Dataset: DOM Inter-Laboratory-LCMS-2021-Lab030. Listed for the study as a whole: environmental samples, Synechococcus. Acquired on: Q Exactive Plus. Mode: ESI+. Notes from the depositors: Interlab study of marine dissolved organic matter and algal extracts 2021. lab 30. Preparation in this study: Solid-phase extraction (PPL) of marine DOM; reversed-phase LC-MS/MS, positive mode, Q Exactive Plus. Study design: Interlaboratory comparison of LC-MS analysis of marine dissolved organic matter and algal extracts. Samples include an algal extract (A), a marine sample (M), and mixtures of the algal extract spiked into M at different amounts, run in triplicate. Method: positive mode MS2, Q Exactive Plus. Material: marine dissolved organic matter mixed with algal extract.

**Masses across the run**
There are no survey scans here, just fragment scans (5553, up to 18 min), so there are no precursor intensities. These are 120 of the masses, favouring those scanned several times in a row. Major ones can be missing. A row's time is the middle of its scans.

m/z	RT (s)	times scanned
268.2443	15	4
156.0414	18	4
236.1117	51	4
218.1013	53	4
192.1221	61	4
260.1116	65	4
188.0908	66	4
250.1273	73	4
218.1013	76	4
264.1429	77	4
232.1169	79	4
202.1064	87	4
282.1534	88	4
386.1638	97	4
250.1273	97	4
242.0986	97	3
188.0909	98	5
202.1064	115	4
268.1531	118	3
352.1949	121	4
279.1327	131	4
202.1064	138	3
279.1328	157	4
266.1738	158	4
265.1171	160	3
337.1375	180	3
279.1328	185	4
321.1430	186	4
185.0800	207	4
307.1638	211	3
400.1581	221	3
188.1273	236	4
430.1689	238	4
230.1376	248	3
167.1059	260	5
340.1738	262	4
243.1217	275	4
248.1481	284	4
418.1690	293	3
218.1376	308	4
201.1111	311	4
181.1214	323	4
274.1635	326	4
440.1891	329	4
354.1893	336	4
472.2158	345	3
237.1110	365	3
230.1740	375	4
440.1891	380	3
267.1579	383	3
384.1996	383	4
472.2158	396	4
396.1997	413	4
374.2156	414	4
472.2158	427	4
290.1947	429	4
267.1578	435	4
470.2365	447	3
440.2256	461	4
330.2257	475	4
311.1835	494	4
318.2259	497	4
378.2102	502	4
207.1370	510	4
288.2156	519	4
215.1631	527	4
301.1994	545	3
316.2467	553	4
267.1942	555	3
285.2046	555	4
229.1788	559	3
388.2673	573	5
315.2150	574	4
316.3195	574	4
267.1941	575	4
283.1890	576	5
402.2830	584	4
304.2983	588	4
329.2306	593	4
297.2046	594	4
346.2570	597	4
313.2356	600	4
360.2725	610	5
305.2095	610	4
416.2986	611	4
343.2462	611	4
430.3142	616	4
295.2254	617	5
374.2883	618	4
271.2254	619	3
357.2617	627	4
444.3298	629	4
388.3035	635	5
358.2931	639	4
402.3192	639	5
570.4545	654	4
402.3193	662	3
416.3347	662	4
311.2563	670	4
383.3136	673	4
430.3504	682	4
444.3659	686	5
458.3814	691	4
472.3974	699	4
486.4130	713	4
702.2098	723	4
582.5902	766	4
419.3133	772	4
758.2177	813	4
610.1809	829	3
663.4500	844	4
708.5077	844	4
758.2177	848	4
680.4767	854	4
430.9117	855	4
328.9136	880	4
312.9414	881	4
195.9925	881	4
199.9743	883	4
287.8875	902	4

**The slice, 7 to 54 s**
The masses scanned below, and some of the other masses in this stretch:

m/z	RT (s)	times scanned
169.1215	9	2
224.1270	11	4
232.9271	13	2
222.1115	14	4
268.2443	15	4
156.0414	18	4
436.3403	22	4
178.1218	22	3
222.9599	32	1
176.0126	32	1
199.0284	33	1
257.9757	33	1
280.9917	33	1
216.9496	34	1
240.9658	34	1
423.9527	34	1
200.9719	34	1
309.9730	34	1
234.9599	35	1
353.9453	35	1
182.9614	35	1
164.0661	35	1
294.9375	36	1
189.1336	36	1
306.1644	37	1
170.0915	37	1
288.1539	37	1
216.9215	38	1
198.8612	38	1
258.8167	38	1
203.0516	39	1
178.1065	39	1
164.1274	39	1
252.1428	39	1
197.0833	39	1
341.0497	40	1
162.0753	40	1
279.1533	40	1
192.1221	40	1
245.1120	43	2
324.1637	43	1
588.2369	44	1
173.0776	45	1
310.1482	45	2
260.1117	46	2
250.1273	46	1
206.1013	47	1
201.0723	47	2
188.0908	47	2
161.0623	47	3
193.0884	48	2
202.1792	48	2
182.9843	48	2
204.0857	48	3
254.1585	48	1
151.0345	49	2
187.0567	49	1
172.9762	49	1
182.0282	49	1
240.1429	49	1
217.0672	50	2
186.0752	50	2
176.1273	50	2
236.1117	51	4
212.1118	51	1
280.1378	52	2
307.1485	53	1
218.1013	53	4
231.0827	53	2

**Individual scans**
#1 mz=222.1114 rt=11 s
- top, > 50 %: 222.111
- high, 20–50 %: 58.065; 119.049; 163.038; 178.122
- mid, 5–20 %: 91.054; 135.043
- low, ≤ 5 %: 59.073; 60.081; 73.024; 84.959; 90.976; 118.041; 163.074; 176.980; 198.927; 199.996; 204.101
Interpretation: Composition C12H16NO3+; not identified further. Confidence 1.00.
Candidates for C12H16NO3 [M]+, with the chance of each: C[N+](C)(C)CC(=O)c1ccc(C(=O)O)cc1 (in silico) (9%); C[N+](C)(C)C(C(=O)O)C(=O)c1ccccc1 (in silico) (7%); something else (84%)
Fragment ions: 58.065 = C3H8N+; 60.081 = C3H10N+; 91.054 = C7H7+; 119.049 = C8H7O+; 135.043 = C8H7O2+ (C4H9NO lost); 163.038 = C9H7O3+ (C3H9N lost); 163.074 = C10H11O2+ (C2H5NO lost); 178.122 = C11H16NO+ (CO2 lost); 222.111 = C12H16NO3+ (precursor)

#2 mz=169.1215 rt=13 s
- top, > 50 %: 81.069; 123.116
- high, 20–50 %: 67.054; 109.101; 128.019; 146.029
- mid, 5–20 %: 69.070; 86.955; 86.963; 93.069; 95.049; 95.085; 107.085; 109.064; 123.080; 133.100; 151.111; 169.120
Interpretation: Composition C10H17O2+; not identified further. Confidence 1.00.
Fragment ions: 67.054 = C5H7+; 69.070 = C5H9+; 81.069 = C6H9+ (C4H8O2 lost); 93.069 = C7H9+ (C3H8O2 lost); 95.049 = C6H7O+ (C4H10O lost); 95.085 = C7H11+ (C3H6O2 lost); 107.085 = C8H11+ (C2H6O2 lost); 109.064 = C7H9O+ (C3H8O lost); 109.101 = C8H13+ (C2H4O2 lost); 123.080 = C8H11O+ (C2H6O lost); 123.116 = C9H15+ (CH2O2 lost); 133.100 = C10H13+ (2 H2O lost); 151.111 = C10H15O+ (H2O lost); 169.120 = C10H17O2+ (precursor)

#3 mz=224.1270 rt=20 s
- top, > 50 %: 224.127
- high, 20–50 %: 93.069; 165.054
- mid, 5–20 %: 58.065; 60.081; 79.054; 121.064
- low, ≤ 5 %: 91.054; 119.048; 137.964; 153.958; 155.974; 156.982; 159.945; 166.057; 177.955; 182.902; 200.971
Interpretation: Composition C12H18NO3+; not identified further. Confidence 1.00.
Fragment ions: 58.065 = C3H8N+; 60.081 = C3H10N+; 79.054 = C6H7+; 91.054 = C7H7+; 93.069 = C7H9+; 119.048 = C8H7O+; 121.064 = C8H9O+; 165.054 = C9H9O3+ (C3H9N lost); 224.127 = C12H18NO3+ (precursor)

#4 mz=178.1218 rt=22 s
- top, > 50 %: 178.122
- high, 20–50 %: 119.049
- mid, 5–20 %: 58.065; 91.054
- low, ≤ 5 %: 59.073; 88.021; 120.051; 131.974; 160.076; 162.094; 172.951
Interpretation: Composition C11H16NO+; not identified further. Confidence 1.00. Class: Benzene and substituted derivatives.
Candidates for C11H16NO [M]+, with the chance of each: (3-formylphenyl)methyl-trimethylazanium, C[N+](C)(C)Cc1cccc(C=O)c1 (9%); (2-formylphenyl)methyl-trimethylazanium, C[N+](C)(C)Cc1ccccc1C=O (9%); trimethyl(phenacyl)azanium, C[N+](C)(C)CC(=O)c1ccccc1 (9%); (4-formylphenyl)methyl-trimethylazanium, C[N+](C)(C)Cc1ccc(C=O)cc1 (4%); something else (69%)
Fragment ions: 58.065 = C3H8N+; 91.054 = C7H7+ (C4H9NO lost); 119.049 = C8H7O+ (C3H9N lost); 178.122 = C11H16NO+ (precursor)

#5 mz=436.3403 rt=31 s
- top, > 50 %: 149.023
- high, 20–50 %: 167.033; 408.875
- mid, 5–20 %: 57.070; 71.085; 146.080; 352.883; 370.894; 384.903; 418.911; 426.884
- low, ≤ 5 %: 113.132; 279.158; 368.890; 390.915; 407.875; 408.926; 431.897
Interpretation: Composition C26H46NO4+; not identified further. Confidence 0.95. Class: Benzene and substituted derivatives.
Candidates for C26H42O4 [M+NH4]+, with the chance of each: Diisononyl phthalate, CC(C)CCCCCCOC(=O)c1ccccc1C(=O)OCCCCCCC(C)C (24%); Dinonyl phthalate, CCCCCCCCCOC(=O)c1ccccc1C(=O)OCCCCCCCCC (3%); something else (73%)
Fragment ions: 57.070 = C4H9+; 71.085 = C5H11+; 149.023 = C8H5O3+; 167.033 = C8H7O4+

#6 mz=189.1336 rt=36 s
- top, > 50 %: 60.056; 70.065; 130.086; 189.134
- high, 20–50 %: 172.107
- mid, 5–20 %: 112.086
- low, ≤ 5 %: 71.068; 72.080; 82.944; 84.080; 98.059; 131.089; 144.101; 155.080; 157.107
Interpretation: Putatively Arginine methyl ester (C7H16N4O2, [M+H]+): COC(=O)C(N)CCCN=C(N)N.
Fragment ions: 70.065 = C4H8N+; 112.086 = C5H10N3+ (C2H7NO2 lost); 130.086 = C6H12NO2+ from *CCCC(N)C(=O)OC; 157.107 = C6H13N4O+ (CH4O lost); 172.107 = C7H14N3O2+ (NH3 lost); 189.134 = C7H17N4O2+ (precursor)

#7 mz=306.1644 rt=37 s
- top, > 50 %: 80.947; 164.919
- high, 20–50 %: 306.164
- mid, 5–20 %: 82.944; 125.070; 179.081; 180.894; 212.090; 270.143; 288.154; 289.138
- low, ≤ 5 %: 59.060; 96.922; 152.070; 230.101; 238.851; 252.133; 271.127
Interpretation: Mass differences fit NH3 to 289.138. Small ions: 125.070 C6H9N2O+. No confident formula. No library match.

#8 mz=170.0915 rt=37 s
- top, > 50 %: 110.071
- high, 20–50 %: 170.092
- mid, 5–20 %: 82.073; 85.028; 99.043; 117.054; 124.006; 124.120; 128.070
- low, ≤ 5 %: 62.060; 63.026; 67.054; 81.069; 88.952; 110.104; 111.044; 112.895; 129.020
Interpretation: Ion C7H12N3O2+, likely [M+H]+ of C7H11N3O2; structure open. Confidence 0.93.
Fragment ions: 62.060 = C2H8NO+; 81.069 = C6H9+ (CH3N3O2 lost); 85.028 = C4H5O2+ (C3H7N3 lost); 99.043 = C5H7O2+ (C2H5N3 lost); 110.071 = C5H8N3+ (C2H4O2 lost); 111.044 = C6H7O2+ (CH5N3 lost); 128.070 = C6H10NO2+ (CH2N2 lost); 170.092 = C7H12N3O2+ (precursor)

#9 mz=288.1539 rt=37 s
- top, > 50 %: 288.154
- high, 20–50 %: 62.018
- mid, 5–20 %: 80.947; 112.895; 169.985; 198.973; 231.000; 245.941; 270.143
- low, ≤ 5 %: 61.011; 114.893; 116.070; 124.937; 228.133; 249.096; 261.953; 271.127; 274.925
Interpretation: Mass differences fit H2O to 270.143, C2H4O2 to 228.133. Small ions: 116.070 C5H10NO2+. No confident formula. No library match.

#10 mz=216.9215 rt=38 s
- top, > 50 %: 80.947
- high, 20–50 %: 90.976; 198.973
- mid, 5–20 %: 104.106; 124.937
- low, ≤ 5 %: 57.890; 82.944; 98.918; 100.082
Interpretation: Likely inorganic or metal-containing ion. Confidence 0.80.

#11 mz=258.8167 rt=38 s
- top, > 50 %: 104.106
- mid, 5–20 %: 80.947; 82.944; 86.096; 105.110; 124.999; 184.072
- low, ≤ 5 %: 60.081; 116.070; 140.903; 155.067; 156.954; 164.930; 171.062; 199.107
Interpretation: No confident formula. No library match.

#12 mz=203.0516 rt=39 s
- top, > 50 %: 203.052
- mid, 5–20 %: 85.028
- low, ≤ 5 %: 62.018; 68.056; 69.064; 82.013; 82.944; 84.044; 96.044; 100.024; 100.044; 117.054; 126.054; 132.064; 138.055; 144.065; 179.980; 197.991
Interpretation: Best ion formula, uncertain: C6H12NaO6+. This spectrum alone may not be enough to confirm it.

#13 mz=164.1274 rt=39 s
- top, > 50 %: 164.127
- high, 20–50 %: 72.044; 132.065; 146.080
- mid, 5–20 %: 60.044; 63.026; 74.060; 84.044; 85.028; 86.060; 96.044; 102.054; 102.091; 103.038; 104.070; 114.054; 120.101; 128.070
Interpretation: Ion C7H18NO3+, likely [M]+ of C7H18NO3; structure open. Confidence 0.85.
Candidates for C7H18NO3 [M]+, with the chance of each: tris(2-hydroxyethyl)-methylazanium, C[N+](CCO)(CCO)CCO (22%); something else (78%)
Fragment ions: 60.044 = C2H6NO+; 72.044 = C3H6NO+; 74.060 = C3H8NO+ (C4H10O2 lost); 84.044 = C4H6NO+; 85.028 = C4H5O2+; 86.060 = C4H8NO+; 102.054 = C4H8NO2+; 102.091 = C5H12NO+ (C2H6O2 lost); 104.070 = C4H10NO2+ (C3H8O lost); 120.101 = C5H14NO2+ (C2H4O lost); 164.127 = C7H18NO3+ (precursor)

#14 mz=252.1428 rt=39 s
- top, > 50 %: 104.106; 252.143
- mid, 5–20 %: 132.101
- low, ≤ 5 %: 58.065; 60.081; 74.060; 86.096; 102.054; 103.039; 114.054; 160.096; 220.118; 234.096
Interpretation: Best ion formula, uncertain: C10H22NO6+. Confidence 0.80.
Fragment ions: 104.106 = C5H14NO+; 132.101 = C6H14NO2+; 160.096 = C7H14NO3+ (C3H8O3 lost); 252.143 = C10H22NO6+ (precursor)

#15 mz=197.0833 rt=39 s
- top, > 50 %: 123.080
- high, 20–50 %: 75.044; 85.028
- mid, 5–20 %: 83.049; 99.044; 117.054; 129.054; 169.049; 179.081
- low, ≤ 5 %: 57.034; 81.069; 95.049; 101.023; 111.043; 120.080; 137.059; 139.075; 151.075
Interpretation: Composition C7H17O4S+; not identified further. Another ion of the same compound would help confirm this. Some main peaks are unassigned, so the spectrum may be mixed.

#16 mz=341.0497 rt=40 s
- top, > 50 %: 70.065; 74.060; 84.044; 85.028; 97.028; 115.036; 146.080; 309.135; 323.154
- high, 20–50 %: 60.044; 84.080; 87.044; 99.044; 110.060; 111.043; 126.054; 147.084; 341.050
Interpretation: Small ions: 126.054 C6H8NO2+, 111.043 C6H7O2+, 110.060 C6H8NO+, 99.044 C5H7O2+, 97.028 C5H5O2+, 87.044 C4H7O2+, 85.028 C4H5O2+, 84.080 C5H10N+, 84.044 C4H6NO+, 74.060 C3H8NO+, 70.065 C4H8N+, 60.044 C2H6NO+. Often a marker: 84.080 (lysine or pipecolate immonium), 84.044 (glutamate or glutamine fragment), 70.065 (proline immonium); isomers are possible. No confident formula. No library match.

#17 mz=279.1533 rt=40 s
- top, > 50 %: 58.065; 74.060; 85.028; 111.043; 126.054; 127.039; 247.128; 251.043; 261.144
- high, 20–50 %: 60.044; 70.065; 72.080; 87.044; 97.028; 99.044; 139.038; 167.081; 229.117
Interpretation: Formula C11H22N2O6 ([M+H]+), rings plus double bonds: 2. No structure assigned.
Fragment ions: 58.065 = C3H8N+; 60.044 = C2H6NO+; 70.065 = C4H8N+; 72.080 = C4H10N+; 74.060 = C3H8NO+; 85.028 = C4H5O2+; 87.044 = C4H7O2+; 97.028 = C5H5O2+; 99.044 = C5H7O2+; 111.043 = C6H7O2+; 126.054 = C6H8NO2+; 127.039 = C6H7O3+; 139.038 = C7H7O3+; 167.081 = C8H11N2O2+; 229.117 = C10H17N2O4+; 247.128 = C10H19N2O5+ (CH4O lost); 261.144 = C11H21N2O5+ (H2O lost)

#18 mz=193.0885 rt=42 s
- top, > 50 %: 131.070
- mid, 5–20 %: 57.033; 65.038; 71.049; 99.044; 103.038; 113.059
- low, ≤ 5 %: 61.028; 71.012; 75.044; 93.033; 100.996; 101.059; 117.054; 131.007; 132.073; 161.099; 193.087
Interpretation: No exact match. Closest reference: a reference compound, C[S+](C)CCC(O)CC(=O)[O-] ([M+H]+ 179.0736), shifted by +14.0157 (+CH2). Formula C8H16O3S, [M+H]+. Suggests one more CH2 (methylated form or homolog). The formula is firmer than the structure.
Fragment ions: 57.033 = C3H5O+; 61.028 = C2H5O2+; 71.012 = C3H3O2+; 71.049 = C4H7O+; 75.044 = C3H7O2+; 99.044 = C5H7O2+; 101.059 = C5H9O2+ (C3H8OS lost); 103.038 = C4H7O3+ (C4H10S lost); 113.059 = C6H9O2+; 117.054 = C5H9O3+ (C3H8S lost); 131.070 = C6H11O3+ (C2H6S lost); 193.087 = C8H17O3S+ (precursor)

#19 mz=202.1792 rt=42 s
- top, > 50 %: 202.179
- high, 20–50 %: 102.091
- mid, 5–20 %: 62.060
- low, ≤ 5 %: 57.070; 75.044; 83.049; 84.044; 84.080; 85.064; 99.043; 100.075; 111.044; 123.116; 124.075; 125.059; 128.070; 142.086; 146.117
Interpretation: C11H23NO2, [M+H]+: 4-Hydroxy-1-(2-hydroxyethyl)-2,2,6,6-tetramethylpiperidine or an isomer (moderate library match). C1(O)CC(C)(C)N(CCO)C(C)(C)C1.
Fragment ions: 62.060 = C2H8NO+; 84.080 = C5H10N+; 85.064 = C5H9O+; 102.091 = C5H12NO+; 123.116 = C9H15+; 146.117 = C7H16NO2+ (C4H8 lost); 202.179 = C11H24NO2+ (precursor)

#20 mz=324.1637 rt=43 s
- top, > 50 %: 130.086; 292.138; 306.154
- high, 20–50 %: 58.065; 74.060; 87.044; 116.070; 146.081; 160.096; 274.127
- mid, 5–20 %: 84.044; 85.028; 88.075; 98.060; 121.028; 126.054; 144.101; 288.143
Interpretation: Composition C13H26NO8+; not identified further. Confidence 1.00.
Fragment ions: 58.065 = C3H8N+; 74.060 = C3H8NO+; 84.044 = C4H6NO+; 85.028 = C4H5O2+; 87.044 = C4H7O2+; 88.075 = C4H10NO+; 98.060 = C5H8NO+; 116.070 = C5H10NO2+; 121.028 = C7H5O2+; 126.054 = C6H8NO2+; 130.086 = C6H12NO2+; 144.101 = C7H14NO2+; 146.081 = C6H12NO3+; 160.096 = C7H14NO3+; 274.127 = C12H20NO6+; 288.143 = C13H22NO6+ (2 H2O lost); 292.138 = C12H22NO7+ (CH4O lost); 306.154 = C13H24NO7+ (H2O lost)

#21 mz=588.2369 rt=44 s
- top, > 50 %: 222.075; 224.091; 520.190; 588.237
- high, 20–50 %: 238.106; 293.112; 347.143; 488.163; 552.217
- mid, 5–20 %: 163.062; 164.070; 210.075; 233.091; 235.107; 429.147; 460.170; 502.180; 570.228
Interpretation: Mass differences fit 2 H2O to 552.217. Ranked ion formulas (unconfirmed): C25H38N3O13+ 0.30. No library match.

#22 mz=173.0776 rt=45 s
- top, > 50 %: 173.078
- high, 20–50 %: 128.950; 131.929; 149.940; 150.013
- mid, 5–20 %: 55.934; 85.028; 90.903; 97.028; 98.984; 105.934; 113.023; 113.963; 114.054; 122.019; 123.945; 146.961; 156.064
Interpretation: Best ion formula, uncertain: C6H14NaO4+. Some main peaks are unassigned, so the spectrum may be mixed.

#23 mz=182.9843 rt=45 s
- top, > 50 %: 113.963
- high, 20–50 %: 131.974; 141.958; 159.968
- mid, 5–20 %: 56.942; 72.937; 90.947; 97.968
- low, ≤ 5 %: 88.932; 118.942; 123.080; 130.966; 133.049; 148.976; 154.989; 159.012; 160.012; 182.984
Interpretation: Likely inorganic or metal-containing ion. Confidence 0.80.

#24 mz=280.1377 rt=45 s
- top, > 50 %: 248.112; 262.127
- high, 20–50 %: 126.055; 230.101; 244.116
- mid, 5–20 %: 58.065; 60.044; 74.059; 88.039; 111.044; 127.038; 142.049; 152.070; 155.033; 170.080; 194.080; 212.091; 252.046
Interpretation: Ion C11H22NO7+, likely [M+H]+ of C11H21NO7; structure open. Confidence 0.82.
Fragment ions: 58.065 = C3H8N+; 60.044 = C2H6NO+; 74.059 = C3H8NO+; 88.039 = C3H6NO2+; 111.044 = C6H7O2+; 126.055 = C6H8NO2+; 127.038 = C6H7O3+; 142.049 = C6H8NO3+; 152.070 = C8H10NO2+; 170.080 = C8H12NO3+; 194.080 = C10H12NO3+; 212.091 = C10H14NO4+; 230.101 = C10H16NO5+; 244.116 = C11H18NO5+ (2 H2O lost); 248.112 = C10H18NO6+ (CH4O lost); 262.127 = C11H20NO6+ (H2O lost)

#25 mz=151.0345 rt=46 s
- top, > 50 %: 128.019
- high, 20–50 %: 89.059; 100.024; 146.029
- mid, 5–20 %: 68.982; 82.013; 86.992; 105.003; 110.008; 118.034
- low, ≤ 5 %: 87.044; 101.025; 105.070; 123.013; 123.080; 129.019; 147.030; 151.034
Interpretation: Probably not a sample metabolite as such: magnesium adduct ion, MgC5H7N2O2+. A better scan would help confirm this. Confidence 0.77.

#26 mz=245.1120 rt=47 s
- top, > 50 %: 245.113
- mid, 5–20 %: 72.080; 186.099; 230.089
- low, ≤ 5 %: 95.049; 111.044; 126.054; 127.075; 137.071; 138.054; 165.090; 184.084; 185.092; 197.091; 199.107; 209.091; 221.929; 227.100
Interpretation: Mass differences fit H2O to 227.100, 2 H2O to 209.091, CH2O2 to 199.107. Small ions: 138.054 C7H8NO2+, 127.075 C7H11O2+, 126.054 C6H8NO2+, 111.044 C6H7O2+, 95.049 C6H7O+, 72.080 C4H10N+. No confident formula. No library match.

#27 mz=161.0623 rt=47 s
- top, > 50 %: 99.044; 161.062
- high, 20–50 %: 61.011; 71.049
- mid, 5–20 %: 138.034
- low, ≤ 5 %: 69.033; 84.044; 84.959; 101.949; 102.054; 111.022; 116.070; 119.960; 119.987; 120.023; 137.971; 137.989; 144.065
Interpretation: Best ion formula, uncertain: C7H13O2S+. A better scan would help confirm this. Confidence 0.74.
Fragment ions: 61.011 = C2H5S+; 71.049 = C4H7O+ (C3H6OS lost); 99.044 = C5H7O2+ (C2H6S lost); 161.062 = C7H13O2S+ (precursor)

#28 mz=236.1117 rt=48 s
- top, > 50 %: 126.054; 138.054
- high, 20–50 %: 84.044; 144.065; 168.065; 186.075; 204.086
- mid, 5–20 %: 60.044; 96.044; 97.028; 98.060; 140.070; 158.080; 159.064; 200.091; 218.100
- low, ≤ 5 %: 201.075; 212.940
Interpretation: [M+H]+ of C9H17NO6; probably Methyl 2-acetamido-2-deoxy-glucopyranoside, COC1OC(CO)C(O)C(O)C1NC(C)=O or a near isomer. Confidence 0.77. Class: Organooxygen compounds.
Fragment ions: 60.044 = C2H6NO+; 84.044 = C4H6NO+; 96.044 = C5H6NO+; 97.028 = C5H5O2+; 98.060 = C5H8NO+; 126.054 = C6H8NO2+; 138.054 = C7H8NO2+; 140.070 = C7H10NO2+; 144.065 = C6H10NO3+ (C3H8O3 lost); 158.080 = C7H12NO3+ (C2H6O3 lost); 159.064 = C7H11O4+ (C2H7NO2 lost); 168.065 = C8H10NO3+; 186.075 = C8H12NO4+; 200.091 = C9H14NO4+ (2 H2O lost); 201.075 = C9H13O5+ (H2O + NH3 lost); 204.086 = C8H14NO5+ (CH4O lost); 218.100 = C9H16NO5+ (H2O lost)

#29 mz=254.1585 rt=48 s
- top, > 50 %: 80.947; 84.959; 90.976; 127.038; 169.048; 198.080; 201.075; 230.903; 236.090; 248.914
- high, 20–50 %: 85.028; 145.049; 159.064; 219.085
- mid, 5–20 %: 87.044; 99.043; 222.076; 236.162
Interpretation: Best ion formula, uncertain: C10H24NO6+. This spectrum alone may not be enough to confirm it.

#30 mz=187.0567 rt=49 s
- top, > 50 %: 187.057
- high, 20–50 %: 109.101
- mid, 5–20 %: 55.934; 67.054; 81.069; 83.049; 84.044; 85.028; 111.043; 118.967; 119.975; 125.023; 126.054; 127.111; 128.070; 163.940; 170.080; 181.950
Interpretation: Small ions: 84.044 C4H6NO+. Often a marker: 84.044 (glutamate or glutamine fragment); isomers are possible. No confident formula. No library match.

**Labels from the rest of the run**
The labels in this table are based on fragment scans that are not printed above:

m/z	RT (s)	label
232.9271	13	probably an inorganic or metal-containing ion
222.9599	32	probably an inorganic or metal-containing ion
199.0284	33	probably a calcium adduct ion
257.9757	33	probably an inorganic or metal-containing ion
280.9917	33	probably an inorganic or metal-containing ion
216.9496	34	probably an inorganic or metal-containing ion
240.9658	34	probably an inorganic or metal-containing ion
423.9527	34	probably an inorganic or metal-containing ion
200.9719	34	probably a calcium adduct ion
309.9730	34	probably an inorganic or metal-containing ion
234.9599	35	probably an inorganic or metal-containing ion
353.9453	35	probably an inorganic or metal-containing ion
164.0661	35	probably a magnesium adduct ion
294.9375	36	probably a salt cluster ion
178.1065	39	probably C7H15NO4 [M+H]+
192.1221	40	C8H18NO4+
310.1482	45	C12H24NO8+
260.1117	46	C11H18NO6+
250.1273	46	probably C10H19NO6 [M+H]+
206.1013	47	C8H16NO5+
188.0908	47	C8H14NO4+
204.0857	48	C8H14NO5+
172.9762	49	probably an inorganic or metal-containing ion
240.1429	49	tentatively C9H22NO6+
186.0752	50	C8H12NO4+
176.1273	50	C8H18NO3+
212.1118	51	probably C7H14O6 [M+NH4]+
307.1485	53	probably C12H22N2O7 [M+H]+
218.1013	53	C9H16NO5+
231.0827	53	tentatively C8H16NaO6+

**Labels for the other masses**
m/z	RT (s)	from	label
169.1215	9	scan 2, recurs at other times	C10H17O2+ (perhaps background, or a peak's tail)
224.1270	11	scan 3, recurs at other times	C12H18NO3+ (perhaps background, or a peak's tail)
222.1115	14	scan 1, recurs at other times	C12H16NO3+ (perhaps background, or a peak's tail)
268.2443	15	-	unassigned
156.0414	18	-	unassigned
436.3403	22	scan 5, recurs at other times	C26H46NO4+ (perhaps background, or a peak's tail)
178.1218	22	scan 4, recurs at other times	C11H16NO+ (perhaps background, or a peak's tail)
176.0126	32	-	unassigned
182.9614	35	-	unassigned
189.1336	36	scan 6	putatively Arginine methyl ester, C7H16N4O2 [M+H]+
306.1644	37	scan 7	unassigned
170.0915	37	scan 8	probably C7H11N3O2 [M+H]+
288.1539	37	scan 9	unassigned
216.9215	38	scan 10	probably an inorganic or metal-containing ion
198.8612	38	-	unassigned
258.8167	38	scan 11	unassigned
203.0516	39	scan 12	tentatively C6H12NaO6+
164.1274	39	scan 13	probably C7H18NO3 [M]+
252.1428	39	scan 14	tentatively C10H22NO6+
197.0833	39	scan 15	probably C7H17O4S+ (the spectrum may be mixed)
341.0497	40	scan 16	unassigned
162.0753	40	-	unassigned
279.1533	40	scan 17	probably C11H22N2O6 [M+H]+
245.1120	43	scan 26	unassigned
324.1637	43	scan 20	C13H26NO8+
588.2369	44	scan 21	unassigned
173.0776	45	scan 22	tentatively C6H14NaO4+ (the spectrum may be mixed)
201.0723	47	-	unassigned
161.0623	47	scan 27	tentatively C7H13O2S+
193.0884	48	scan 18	probably C8H16O3S [M+H]+
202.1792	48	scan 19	tentatively 4-Hydroxy-1-(2-hydroxyethyl)-2,2,6,6-tetramethylpiperidine or an isomer, C11H23NO2 [M+H]+, usually a lab contaminant
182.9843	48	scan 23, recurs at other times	probably an inorganic or metal-containing ion (perhaps background, or a peak's tail)
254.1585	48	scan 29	tentatively C10H24NO6+
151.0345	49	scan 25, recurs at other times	probably a magnesium adduct ion (perhaps background, or a peak's tail)
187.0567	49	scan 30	unassigned
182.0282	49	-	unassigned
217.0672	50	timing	probably [M+Na]+ of the molecule that gives 212.1118 (C7H14O6)
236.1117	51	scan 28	likely Methyl 2-acetamido-2-deoxy-glucopyranoside or an isomer, C9H17NO6 [M+H]+
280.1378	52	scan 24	probably C11H21NO7 [M+H]+

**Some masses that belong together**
- At 51 s, 2 masses probably come from one molecule, C7H14O6: 212.1118 [M+NH4]+ and 217.0672 [M+Na]+.